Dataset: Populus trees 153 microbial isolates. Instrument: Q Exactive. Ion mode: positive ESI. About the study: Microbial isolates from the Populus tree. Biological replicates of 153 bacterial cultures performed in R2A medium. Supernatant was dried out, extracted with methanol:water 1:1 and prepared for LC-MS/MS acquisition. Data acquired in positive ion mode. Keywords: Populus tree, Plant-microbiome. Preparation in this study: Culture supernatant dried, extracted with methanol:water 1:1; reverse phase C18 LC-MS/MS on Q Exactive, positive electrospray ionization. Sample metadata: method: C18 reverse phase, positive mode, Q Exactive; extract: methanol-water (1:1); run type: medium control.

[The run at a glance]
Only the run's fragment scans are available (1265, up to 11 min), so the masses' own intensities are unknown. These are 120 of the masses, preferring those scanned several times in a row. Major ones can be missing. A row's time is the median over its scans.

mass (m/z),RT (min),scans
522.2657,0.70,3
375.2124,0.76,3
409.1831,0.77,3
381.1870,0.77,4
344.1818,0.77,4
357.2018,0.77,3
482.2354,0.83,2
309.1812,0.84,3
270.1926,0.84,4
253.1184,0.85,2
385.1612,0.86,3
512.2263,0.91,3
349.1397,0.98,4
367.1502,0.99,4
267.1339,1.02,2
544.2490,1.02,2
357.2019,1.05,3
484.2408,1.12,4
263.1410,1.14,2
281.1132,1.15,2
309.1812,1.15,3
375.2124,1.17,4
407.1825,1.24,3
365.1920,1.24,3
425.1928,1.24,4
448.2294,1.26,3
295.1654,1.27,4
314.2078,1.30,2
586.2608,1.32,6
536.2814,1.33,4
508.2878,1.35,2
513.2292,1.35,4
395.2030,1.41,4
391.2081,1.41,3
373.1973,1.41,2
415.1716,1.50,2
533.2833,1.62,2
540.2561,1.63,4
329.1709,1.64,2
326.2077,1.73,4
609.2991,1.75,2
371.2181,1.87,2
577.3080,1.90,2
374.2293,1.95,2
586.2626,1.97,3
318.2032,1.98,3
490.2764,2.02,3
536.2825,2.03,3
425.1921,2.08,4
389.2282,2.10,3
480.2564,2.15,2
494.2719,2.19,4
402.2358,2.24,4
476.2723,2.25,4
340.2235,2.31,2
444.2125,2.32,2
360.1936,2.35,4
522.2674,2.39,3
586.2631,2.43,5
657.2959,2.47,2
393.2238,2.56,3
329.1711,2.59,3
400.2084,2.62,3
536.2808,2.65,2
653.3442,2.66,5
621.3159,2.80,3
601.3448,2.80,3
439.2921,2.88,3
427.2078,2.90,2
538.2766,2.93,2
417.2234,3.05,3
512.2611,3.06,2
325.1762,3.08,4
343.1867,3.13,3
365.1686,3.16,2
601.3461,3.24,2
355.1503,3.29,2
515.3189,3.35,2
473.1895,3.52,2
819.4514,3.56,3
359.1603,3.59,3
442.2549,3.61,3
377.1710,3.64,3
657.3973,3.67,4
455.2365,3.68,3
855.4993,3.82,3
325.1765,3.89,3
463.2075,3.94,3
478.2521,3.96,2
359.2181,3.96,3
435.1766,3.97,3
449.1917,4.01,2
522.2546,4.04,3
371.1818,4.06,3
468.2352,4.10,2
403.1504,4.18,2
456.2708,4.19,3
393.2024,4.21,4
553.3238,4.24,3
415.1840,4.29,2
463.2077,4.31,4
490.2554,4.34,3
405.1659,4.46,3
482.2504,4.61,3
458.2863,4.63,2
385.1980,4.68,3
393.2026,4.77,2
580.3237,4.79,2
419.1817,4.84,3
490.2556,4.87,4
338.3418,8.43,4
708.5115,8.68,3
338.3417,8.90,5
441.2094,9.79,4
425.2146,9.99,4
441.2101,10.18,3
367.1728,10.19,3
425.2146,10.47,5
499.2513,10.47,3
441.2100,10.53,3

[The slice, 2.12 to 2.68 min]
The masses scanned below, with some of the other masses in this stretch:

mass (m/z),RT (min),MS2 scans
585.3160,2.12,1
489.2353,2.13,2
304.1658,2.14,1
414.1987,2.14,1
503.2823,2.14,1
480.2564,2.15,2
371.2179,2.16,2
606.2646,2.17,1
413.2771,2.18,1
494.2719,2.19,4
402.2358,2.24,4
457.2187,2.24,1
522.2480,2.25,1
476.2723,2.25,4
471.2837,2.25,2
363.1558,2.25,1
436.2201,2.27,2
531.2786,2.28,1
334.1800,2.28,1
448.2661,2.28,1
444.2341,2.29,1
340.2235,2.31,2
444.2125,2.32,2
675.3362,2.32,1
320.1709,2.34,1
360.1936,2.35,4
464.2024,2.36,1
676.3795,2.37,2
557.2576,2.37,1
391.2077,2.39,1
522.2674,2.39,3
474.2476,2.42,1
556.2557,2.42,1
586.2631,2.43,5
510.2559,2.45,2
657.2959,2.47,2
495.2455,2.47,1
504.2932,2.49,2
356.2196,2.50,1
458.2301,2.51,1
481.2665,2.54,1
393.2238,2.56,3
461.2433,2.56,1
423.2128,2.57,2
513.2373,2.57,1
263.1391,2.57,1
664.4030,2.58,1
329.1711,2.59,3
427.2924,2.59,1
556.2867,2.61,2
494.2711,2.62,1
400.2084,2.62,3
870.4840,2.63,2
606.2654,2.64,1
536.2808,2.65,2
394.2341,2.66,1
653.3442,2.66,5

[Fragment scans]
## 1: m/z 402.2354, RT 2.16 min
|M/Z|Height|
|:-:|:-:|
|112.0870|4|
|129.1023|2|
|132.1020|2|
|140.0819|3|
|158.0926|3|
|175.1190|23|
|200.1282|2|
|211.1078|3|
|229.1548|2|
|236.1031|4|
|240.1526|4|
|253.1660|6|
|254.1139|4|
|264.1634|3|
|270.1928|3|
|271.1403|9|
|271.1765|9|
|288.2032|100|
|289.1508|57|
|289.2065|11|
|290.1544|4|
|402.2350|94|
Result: Best ion formula, uncertain: C17H32N5O6+. (p = 0.76).
Assigned peaks: 175.1190 = C6H15N4O2+; 253.1660 = C12H21N4O2+ (loss of C5H11NO4); 271.1403 = C11H19N4O4+ (loss of C6H13NO2); 271.1765 = C12H23N4O3+ (loss of C5H9NO3); 288.2032 = C12H26N5O3+ (loss of C5H6O3); 289.1508 = C11H21N4O5+ (loss of C6H11NO); 402.2350 = precursor

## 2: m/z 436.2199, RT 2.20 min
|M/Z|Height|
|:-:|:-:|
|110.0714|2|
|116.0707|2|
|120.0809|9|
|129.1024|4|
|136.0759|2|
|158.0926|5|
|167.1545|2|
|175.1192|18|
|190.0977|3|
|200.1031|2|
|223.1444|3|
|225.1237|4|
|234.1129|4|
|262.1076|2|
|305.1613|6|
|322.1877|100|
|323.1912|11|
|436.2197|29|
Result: Best ion formula, uncertain: C20H30N5O6+. (p = 0.77).
Assigned peaks: 158.0926 = C6H12N3O2+; 175.1192 = C6H15N4O2+; 225.1237 = C11H17N2O3+; 305.1613 = C15H21N4O3+ (loss of C5H9NO3); 322.1877 = C15H24N5O3+ (loss of C5H6O3); 436.2197 = precursor

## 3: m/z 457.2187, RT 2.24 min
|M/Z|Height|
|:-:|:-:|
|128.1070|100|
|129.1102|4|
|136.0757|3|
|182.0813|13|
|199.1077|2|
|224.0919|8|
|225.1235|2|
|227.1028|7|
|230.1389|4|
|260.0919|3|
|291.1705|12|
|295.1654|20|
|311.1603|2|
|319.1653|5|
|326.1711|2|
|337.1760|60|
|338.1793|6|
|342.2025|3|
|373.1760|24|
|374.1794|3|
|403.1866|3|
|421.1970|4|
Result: Best ion formula, uncertain: C21H33N2O9+. (p = 0.61).
Assigned peaks: 128.1070 = C7H14NO+; 182.0813 = C9H12NO3+; 224.0919 = C11H14NO4+; 227.1028 = C10H15N2O4+; 291.1705 = C16H23N2O3+ (loss of C5H10O6); 295.1654 = C15H23N2O4+ (loss of C6H10O5); 319.1653 = C17H23N2O4+ (loss of C4H10O5); 337.1760 = C17H25N2O5+ (loss of C4H8O4); 373.1760 = C20H25N2O5+

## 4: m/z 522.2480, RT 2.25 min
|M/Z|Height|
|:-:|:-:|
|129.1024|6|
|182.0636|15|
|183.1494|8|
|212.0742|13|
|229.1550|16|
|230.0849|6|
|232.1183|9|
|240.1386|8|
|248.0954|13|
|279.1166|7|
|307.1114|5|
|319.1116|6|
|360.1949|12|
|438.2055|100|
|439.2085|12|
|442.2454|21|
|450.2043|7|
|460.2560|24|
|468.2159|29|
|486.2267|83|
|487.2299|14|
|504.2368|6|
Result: Mass differences fit 2 H2O to 486.2267, 3 H2O to 468.2159, C6H10O5 to 360.1949. Ranked ion formulas (unconfirmed): C22H40N3O9S+ 0.15. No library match.

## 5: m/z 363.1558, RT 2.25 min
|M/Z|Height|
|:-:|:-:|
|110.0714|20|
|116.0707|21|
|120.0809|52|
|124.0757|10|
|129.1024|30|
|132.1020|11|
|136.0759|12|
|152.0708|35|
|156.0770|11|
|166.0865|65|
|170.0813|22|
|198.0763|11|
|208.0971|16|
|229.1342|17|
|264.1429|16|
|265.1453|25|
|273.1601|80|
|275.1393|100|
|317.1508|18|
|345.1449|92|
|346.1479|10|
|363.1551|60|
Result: Best ion formula, uncertain: C18H23N2O6+. (p = 0.57).
Assigned peaks: 116.0707 = C5H10NO2+; 124.0757 = C7H10NO+; 132.1020 = C6H14NO2+; 136.0759 = C8H10NO+; 152.0708 = C8H10NO2+; 166.0865 = C9H12NO2+ (loss of C9H11NO4); 170.0813 = C8H12NO3+ (loss of C10H11NO3); 198.0763 = C9H12NO4+ (loss of C9H11NO2); 208.0971 = C11H14NO3+ (loss of C7H9NO3); 229.1342 = C14H17N2O+ (loss of C4H6O5); 273.1601 = C16H21N2O2+ (loss of C2H2O4); 275.1393 = C15H19N2O3+ (loss of C3H4O3); 317.1508 = C17H21N2O4+ (loss of CH2O2); 345.1449 = C18H21N2O5+ (loss of H2O); 363.1551 = precursor

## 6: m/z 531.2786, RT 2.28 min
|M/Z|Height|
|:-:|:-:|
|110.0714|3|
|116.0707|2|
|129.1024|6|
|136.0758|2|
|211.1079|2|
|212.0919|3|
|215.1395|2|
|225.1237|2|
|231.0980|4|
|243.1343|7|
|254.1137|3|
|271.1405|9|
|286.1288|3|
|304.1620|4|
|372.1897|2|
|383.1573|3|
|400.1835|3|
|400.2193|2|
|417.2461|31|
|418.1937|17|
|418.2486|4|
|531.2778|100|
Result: Best ion formula, uncertain: C25H40N4NaO7+. This ion alone may not settle the call. (p = 0.71).
Assigned peaks: 110.0714 = C5H8N3+; 116.0707 = C5H10NO2+; 136.0758 = C8H10NO+; 211.1079 = C10H15N2O3+; 212.0919 = C10H14NO4+; 215.1395 = C10H19N2O3+; 225.1237 = C11H17N2O3+; 231.0980 = C9H15N2O5+; 243.1343 = C11H19N2O4+; 254.1137 = C11H16N3O4+; 271.1405 = C11H19N4O4+; 286.1288 = C13H20NO6+; 372.1897 = C18H27N3NaO4+ (loss of C7H13NO3); 400.1835 = C19H27N3NaO5+ (loss of C6H13NO2); 417.2461 = C20H34N4NaO4+ (loss of C5H6O3); 418.1937 = C19H29N3NaO6+ (loss of C6H11NO); 531.2778 = precursor

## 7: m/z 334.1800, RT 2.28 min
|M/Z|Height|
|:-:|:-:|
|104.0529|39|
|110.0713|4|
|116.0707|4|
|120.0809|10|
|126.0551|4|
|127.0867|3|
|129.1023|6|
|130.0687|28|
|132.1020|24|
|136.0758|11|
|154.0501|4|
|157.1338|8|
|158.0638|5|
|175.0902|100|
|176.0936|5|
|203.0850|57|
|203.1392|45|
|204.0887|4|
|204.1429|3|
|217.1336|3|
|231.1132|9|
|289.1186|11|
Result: C14H28N3O4S+; most likely C14H27N3O4S as [M+H]+. No structure assigned. (p = 0.94). Class: Carboxylic acids and derivatives.
Candidates for C14H27N3O4S [M+H]+, with the chance of each: 0.19 Met-Ala-Leu, CSCCC(N)C(=O)NC(C)C(=O)NC(CC(C)C)C(=O)O; 0.03 Met-Ala-Ile, CCC(C)C(NC(=O)C(C)NC(=O)C(N)CCSC)C(=O)O; 0.78 other
Assigned peaks: 104.0529 = C4H10NS+; 126.0551 = C6H8NO2+; 130.0687 = C6H12NS+; 132.1020 = C6H14NO2+; 136.0758 = C8H10NO+; 157.1338 = C8H17N2O+ (loss of C6H11NO3S); 158.0638 = C7H12NOS+ (loss of C7H16N2O3); 175.0902 = C7H15N2OS+ (loss of C7H13NO3); 203.0850 = C8H15N2O2S+ (loss of C6H13NO2); 203.1392 = C9H19N2O3+ (loss of C5H9NOS)

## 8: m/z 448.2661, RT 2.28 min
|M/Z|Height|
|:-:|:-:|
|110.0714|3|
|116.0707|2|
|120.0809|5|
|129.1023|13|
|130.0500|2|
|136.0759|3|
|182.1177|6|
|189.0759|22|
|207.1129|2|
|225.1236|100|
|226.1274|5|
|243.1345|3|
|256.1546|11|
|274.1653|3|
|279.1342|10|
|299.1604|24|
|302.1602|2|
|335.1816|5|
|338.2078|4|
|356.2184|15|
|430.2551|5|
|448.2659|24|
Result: C20H38N3O8+; most likely C20H37N3O8 as [M+H]+. No structure assigned. (p = 0.86).
Assigned peaks: 182.1177 = C10H16NO2+; 189.0759 = C8H13O5+; 225.1236 = C11H17N2O3+; 256.1546 = C13H22NO4+ (loss of C7H16N2O4); 299.1604 = C14H23N2O5+ (loss of C6H15NO3); 335.1816 = C14H27N2O7+ (loss of C6H11NO); 338.2078 = C17H28N3O4+; 356.2184 = C17H30N3O5+ (loss of C3H8O3); 430.2551 = C20H36N3O7+ (loss of H2O); 448.2659 = precursor

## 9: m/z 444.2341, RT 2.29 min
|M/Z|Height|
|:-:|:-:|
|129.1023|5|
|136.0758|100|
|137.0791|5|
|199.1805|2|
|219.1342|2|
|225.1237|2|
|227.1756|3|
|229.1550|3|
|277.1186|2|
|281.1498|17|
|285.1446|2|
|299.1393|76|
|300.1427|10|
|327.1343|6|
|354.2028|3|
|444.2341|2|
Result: C20H34N3O8+; most likely C20H33N3O8 as [M+H]+. No structure assigned. A better scan would help confirm this. (p = 0.83).
Assigned peaks: 136.0758 = C8H10NO+; 281.1498 = C14H21N2O4+ (loss of C6H13NO4); 299.1393 = C17H19N2O3+; 327.1343 = C18H19N2O4+; 444.2341 = precursor

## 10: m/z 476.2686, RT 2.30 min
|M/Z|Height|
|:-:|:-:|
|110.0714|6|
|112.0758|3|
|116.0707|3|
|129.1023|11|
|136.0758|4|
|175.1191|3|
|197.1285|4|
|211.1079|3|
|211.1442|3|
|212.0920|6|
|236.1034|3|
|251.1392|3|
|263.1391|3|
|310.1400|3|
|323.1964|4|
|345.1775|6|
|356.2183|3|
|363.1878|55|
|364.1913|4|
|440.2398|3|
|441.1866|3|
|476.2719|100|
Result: Low-mass fragments fit 136.0758 C8H10NO+, 116.0707 C5H10NO2+, 112.0758 C6H10NO+, 110.0714 C5H8N3+. No confident formula. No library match.

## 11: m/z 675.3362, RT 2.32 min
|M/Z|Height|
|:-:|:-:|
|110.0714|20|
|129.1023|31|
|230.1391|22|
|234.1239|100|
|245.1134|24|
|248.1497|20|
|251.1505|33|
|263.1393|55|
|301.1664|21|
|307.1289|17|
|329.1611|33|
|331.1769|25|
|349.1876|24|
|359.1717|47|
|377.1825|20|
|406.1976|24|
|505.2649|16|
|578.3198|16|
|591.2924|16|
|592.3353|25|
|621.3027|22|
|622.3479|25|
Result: C32H47N6O10+; most likely C32H46N6O10 as [M+H]+. No structure assigned. A better scan would help confirm this. (p = 0.79).
Assigned peaks: 110.0714 = C5H8N3+; 230.1391 = C11H20NO4+; 234.1239 = C12H16N3O2+; 245.1134 = C10H17N2O5+; 248.1497 = C11H22NO5+; 251.1505 = C12H19N4O2+; 263.1393 = C14H19N2O3+; 301.1664 = C16H21N4O2+; 307.1289 = C15H19N2O5+; 331.1769 = C17H23N4O3+; 349.1876 = C17H25N4O4+; 406.1976 = C20H28N3O6+; 505.2649 = C25H37N4O7+ (loss of C7H10N2O3); 578.3198 = C28H44N5O8+ (loss of C4H3NO2); 592.3353 = C29H46N5O8+ (loss of C3HNO2); 621.3027 = C32H41N6O7+ (loss of 3 H2O)

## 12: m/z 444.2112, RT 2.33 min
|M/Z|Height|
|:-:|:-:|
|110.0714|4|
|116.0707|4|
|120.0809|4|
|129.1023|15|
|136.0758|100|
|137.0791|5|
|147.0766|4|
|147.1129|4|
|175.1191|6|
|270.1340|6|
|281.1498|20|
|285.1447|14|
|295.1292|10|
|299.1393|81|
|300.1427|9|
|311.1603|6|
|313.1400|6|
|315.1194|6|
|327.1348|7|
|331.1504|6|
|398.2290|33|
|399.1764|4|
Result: Tentatively Tyr-Tyr-Val, CC(C)C(NC(=O)C(Cc1ccc(O)cc1)NC(=O)C(N)Cc1ccc(O)cc1)C(=O)O or a related isomer (C23H29N3O6, [M+H]+). (p = 0.53).
Assigned peaks: 110.0714 = C5H8N3+; 116.0707 = C5H10NO2+; 136.0758 = C8H10NO+; 147.0766 = C5H11N2O3+; 270.1340 = C13H20NO5+ (loss of C10H10N2O); 281.1498 = C14H21N2O4+ (loss of C9H9NO2); 285.1447 = C13H21N2O5+ (loss of C10H9NO); 295.1292 = C14H19N2O5+ (loss of C9H11NO); 299.1393 = C17H19N2O3+ (loss of C6H11NO3); 311.1603 = C15H23N2O5+ (loss of C8H7NO); 313.1400 = C14H21N2O6+ (loss of C9H9N); 327.1348 = C18H19N2O4+ (loss of C5H11NO2)

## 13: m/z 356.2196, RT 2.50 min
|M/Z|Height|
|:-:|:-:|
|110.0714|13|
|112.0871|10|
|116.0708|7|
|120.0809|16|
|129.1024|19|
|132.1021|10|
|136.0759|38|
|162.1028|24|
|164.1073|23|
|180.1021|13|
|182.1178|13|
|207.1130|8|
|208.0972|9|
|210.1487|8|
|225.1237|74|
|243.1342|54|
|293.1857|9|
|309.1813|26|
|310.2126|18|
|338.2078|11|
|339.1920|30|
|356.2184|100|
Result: C17H30N3O5+; most likely C17H29N3O5 as [M+H]+. No structure assigned. (p = 0.84). Class: Carboxylic acids and derivatives.
Assigned peaks: 110.0714 = C5H8N3+; 112.0871 = C5H10N3+; 116.0708 = C5H10NO2+; 132.1021 = C6H14NO2+; 136.0759 = C8H10NO+; 162.1028 = C9H12N3+ (loss of C8H18O5); 164.1073 = C10H14NO+ (loss of C7H16N2O4); 180.1021 = C10H14NO2+ (loss of C7H16N2O3); 182.1178 = C10H16NO2+ (loss of C7H14N2O3); 207.1130 = C11H15N2O2+ (loss of C6H15NO3); 208.0972 = C11H14NO3+ (loss of C6H16N2O2); 210.1487 = C12H20NO2+ (loss of C5H10N2O3); 225.1237 = C11H17N2O3+ (loss of C6H13NO2); 243.1342 = C11H19N2O4+ (loss of C6H11NO); 293.1857 = C16H25N2O3+ (loss of CH5NO2); 309.1813 = C16H25N2O4+ (loss of CH5NO); 310.2126 = C16H28N3O3+ (loss of CH2O2); 338.2078 = C17H28N3O4+ (loss of H2O); 339.1920 = C17H27N2O5+ (loss of NH3); 356.2184 = precursor

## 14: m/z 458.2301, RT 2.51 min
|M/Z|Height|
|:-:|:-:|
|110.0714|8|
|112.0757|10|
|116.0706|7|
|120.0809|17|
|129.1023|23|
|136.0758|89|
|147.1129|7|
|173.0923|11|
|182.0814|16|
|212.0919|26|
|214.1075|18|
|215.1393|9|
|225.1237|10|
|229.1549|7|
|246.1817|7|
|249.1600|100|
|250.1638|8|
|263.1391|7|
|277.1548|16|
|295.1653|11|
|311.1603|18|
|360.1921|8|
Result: C24H32N3O6+; most likely C24H31N3O6 as [M+H]+. No structure assigned. (p = 1.00).
Assigned peaks: 110.0714 = C5H8N3+; 112.0757 = C6H10NO+; 116.0706 = C5H10NO2+; 136.0758 = C8H10NO+; 147.1129 = C6H15N2O2+; 173.0923 = C7H13N2O3+; 182.0814 = C9H12NO3+; 212.0919 = C10H14NO4+; 214.1075 = C10H16NO4+; 215.1393 = C10H19N2O3+; 225.1237 = C11H17N2O3+; 229.1549 = C11H21N2O3+; 246.1817 = C11H24N3O3+; 249.1600 = C14H21N2O2+; 263.1391 = C14H19N2O3+ (loss of C10H13NO3); 277.1548 = C15H21N2O3+ (loss of C9H11NO3); 295.1653 = C15H23N2O4+ (loss of C9H9NO2); 311.1603 = C15H23N2O5+ (loss of C9H9NO); 360.1921 = C19H26N3O4+ (loss of C5H6O2)

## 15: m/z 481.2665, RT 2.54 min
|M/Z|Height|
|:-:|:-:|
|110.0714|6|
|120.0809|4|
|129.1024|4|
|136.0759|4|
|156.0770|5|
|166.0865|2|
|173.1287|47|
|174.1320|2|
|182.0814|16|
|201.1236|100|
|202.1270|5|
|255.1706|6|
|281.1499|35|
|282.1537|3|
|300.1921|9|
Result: C23H37N4O7+; most likely C23H36N4O7 as [M+H]+. No structure assigned. (p = 1.00). Class: Polypeptides.
Candidates for C23H36N4O7 [M+H]+, with the chance of each: 0.06 CCC(C)C(NC(=O)C(N)CO)C(=O)NC(C(=O)NC(Cc1ccc(O)cc1)C(=O)O)C(C)C (in silico); 0.04 CC(C)CC(NC(=O)C(N)CO)C(=O)NC(C(=O)NC(Cc1ccc(O)cc1)C(=O)O)C(C)C (in silico); 0.90 other
Assigned peaks: 110.0714 = C5H8N3+; 156.0770 = C6H10N3O2+; 173.1287 = C8H17N2O2+; 182.0814 = C9H12NO3+; 201.1236 = C9H17N2O3+; 255.1706 = C13H23N2O3+; 281.1499 = C14H21N2O4+; 300.1921 = C14H26N3O4+ (loss of C9H11NO3)

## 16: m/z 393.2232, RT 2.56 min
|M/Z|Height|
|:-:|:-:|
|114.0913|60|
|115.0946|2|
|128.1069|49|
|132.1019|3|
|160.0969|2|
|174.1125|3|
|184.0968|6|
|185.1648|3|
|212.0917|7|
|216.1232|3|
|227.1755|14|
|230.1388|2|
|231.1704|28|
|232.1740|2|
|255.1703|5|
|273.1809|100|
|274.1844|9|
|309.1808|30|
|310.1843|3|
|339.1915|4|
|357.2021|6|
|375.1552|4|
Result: Best ion formula, uncertain: C17H33N2O8+. (p = 0.55).
Assigned peaks: 114.0913 = C6H12NO+; 128.1069 = C7H14NO+; 184.0968 = C9H14NO3+; 212.0917 = C10H14NO4+; 227.1755 = C12H23N2O2+ (loss of C5H10O6); 231.1704 = C11H23N2O3+ (loss of C6H10O5); 255.1703 = C13H23N2O3+ (loss of C4H10O5); 273.1809 = C13H25N2O4+ (loss of C4H8O4); 309.1808 = C16H25N2O4+; 339.1915 = C17H27N2O5+ (loss of 3 H2O); 357.2021 = C17H29N2O6+ (loss of 2 H2O)

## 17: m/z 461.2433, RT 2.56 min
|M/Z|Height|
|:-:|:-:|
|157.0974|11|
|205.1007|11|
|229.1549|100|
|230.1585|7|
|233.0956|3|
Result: Ion formula C20H37N4O6S+; adduct and structure open. (p = 0.99). Class: Carboxylic acids and derivatives.
Assigned peaks: 157.0974 = C7H13N2O2+; 229.1549 = C11H21N2O3+

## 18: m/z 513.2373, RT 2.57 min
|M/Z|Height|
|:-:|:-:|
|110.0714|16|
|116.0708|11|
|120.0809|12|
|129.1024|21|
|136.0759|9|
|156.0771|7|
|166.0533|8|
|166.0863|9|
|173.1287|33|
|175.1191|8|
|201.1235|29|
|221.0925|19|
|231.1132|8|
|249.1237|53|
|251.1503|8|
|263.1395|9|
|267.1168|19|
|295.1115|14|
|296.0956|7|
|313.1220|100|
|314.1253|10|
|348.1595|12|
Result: C23H37N4O7S+; most likely C23H36N4O7S as [M+H]+. No structure assigned. (p = 0.98). Class: Carboxylic acids and derivatives.
Assigned peaks: 110.0714 = C5H8N3+; 116.0708 = C5H10NO2+; 136.0759 = C8H10NO+; 156.0771 = C6H10N3O2+; 166.0533 = C5H12NO3S+; 166.0863 = C9H12NO2+; 173.1287 = C8H17N2O2+; 175.1191 = C6H15N4O2+; 201.1235 = C9H17N2O3+; 221.0925 = C11H13N2O3+; 231.1132 = C13H15N2O2+; 249.1237 = C13H17N2O3+; 251.1503 = C12H19N4O2+; 263.1395 = C14H19N2O3+; 295.1115 = C14H19N2O3S+; 296.0956 = C14H18NO4S+; 313.1220 = C14H21N2O4S+

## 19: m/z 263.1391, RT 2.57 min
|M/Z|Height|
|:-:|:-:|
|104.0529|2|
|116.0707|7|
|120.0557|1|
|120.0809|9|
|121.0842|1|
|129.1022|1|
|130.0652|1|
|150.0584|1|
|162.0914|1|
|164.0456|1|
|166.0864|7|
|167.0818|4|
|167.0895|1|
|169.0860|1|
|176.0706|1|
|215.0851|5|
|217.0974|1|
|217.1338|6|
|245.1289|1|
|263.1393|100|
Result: Ion formula C14H19N2O3+; adduct and structure open. (p = 1.00). Class: Carboxylic acids and derivatives.
Assigned peaks: 116.0707 = C5H10NO2+ (loss of C9H9NO); 130.0652 = C9H8N+ (loss of C5H11NO3); 162.0914 = C10H12NO+ (loss of C4H7NO2); 166.0864 = C9H12NO2+ (loss of C5H7NO); 167.0818 = C8H11N2O2+ (loss of C6H8O); 176.0706 = C10H10NO2+ (loss of C4H9NO); 217.0974 = C12H13N2O2+ (loss of C2H6O); 217.1338 = C13H17N2O+ (loss of CH2O2); 245.1289 = C14H17N2O2+ (loss of H2O); 263.1393 = precursor

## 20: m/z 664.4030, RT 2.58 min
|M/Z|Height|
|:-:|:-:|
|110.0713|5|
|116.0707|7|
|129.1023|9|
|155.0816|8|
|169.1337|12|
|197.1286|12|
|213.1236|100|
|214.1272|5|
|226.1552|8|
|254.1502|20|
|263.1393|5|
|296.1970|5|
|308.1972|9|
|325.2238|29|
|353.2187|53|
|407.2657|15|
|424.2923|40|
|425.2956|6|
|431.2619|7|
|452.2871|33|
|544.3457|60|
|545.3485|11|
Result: C32H54N7O8+; most likely C32H53N7O8 as [M+H]+. No structure assigned. (p = 0.97). Class: Polypeptides.
Assigned peaks: 110.0713 = C5H8N3+; 116.0707 = C5H10NO2+; 155.0816 = C7H11N2O2+; 169.1337 = C9H17N2O+; 197.1286 = C10H17N2O2+; 213.1236 = C10H17N2O3+; 226.1552 = C11H20N3O2+; 254.1502 = C12H20N3O3+; 263.1393 = C14H19N2O3+; 296.1970 = C15H26N3O3+; 308.1972 = C16H26N3O3+; 325.2238 = C16H29N4O3+; 431.2619 = C18H35N6O6+; 452.2871 = C22H38N5O5+; 544.3457 = C24H46N7O7+ (loss of C8H8O)

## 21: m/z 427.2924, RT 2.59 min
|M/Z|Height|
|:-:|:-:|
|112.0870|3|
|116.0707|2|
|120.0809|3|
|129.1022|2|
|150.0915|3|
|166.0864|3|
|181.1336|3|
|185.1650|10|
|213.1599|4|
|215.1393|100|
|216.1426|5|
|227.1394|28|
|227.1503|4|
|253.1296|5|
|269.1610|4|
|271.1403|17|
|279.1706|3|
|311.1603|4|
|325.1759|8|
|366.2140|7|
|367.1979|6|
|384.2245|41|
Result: C21H39N4O5+; most likely C21H38N4O5 as [M+H]+. No structure assigned. (p = 0.99). Class: Polypeptides.
Assigned peaks: 185.1650 = C10H21N2O+; 215.1393 = C10H19N2O3+; 227.1394 = C11H19N2O3+; 253.1296 = C11H17N4O3+ (loss of C10H22O2); 271.1403 = C11H19N4O4+ (loss of C10H20O); 325.1759 = C16H25N2O5+ (loss of C5H14N2)

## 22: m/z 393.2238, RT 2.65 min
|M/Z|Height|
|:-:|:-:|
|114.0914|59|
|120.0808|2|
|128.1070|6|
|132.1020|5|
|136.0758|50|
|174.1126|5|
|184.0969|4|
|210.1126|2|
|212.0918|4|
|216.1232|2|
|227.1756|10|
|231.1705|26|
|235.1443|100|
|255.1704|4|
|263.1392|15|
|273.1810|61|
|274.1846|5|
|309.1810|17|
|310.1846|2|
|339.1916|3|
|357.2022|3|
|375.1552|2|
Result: Best ion formula, uncertain: C17H33N2O8+. A better scan would help confirm this. (p = 0.72).
Assigned peaks: 114.0914 = C6H12NO+; 128.1070 = C7H14NO+; 132.1020 = C6H14NO2+; 136.0758 = C8H10NO+; 174.1126 = C8H16NO3+; 227.1756 = C12H23N2O2+ (loss of C5H10O6); 231.1705 = C11H23N2O3+ (loss of C6H10O5); 255.1704 = C13H23N2O3+ (loss of C4H10O5); 263.1392 = C14H19N2O3+; 273.1810 = C13H25N2O4+ (loss of C4H8O4); 309.1810 = C16H25N2O4+

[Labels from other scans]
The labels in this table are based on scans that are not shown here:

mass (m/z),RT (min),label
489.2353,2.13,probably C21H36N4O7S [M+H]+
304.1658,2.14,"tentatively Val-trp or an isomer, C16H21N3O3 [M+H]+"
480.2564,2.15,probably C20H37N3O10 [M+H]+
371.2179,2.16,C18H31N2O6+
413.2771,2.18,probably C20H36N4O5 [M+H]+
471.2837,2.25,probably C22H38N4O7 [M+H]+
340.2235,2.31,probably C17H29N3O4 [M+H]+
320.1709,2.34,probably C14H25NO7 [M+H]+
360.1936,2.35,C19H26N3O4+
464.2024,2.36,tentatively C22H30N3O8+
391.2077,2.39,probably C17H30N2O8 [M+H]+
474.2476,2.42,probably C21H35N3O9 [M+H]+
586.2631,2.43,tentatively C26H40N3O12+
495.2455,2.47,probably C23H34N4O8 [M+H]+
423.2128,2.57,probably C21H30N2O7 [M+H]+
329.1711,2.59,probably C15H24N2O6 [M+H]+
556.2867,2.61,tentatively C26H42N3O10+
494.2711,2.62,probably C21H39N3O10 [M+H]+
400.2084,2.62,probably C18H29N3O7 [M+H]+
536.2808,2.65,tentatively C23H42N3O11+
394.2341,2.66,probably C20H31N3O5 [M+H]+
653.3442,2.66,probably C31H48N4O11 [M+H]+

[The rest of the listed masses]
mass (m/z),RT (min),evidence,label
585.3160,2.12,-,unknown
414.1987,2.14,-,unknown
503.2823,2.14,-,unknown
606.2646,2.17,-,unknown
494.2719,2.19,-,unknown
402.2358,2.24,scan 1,tentatively C17H32N5O6+
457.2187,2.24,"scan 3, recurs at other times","tentatively C21H33N2O9+ (perhaps background, or a peak's tail)"
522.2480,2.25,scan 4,unknown
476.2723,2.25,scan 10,unknown
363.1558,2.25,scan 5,tentatively C18H23N2O6+
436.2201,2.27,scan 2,tentatively C20H30N5O6+
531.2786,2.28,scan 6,tentatively C25H40N4NaO7+
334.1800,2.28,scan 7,probably C14H27N3O4S [M+H]+
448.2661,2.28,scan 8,probably C20H37N3O8 [M+H]+
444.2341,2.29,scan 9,probably C20H33N3O8 [M+H]+
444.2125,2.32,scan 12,"tentatively Tyr-Tyr-Val or an isomer, C23H29N3O6 [M+H]+"
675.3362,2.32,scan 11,probably C32H46N6O10 [M+H]+
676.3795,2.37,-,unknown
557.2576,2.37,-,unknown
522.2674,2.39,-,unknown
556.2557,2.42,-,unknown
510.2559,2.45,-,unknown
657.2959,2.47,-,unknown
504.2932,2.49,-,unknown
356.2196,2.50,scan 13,probably C17H29N3O5 [M+H]+
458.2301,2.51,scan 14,probably C24H31N3O6 [M+H]+
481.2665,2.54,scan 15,probably C23H36N4O7 [M+H]+
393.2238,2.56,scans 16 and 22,tentatively C17H33N2O8+
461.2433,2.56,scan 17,C20H37N4O6S+
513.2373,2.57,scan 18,probably C23H36N4O7S [M+H]+
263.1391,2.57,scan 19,C14H19N2O3+
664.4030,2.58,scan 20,probably C32H53N7O8 [M+H]+
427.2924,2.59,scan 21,probably C21H38N4O5 [M+H]+
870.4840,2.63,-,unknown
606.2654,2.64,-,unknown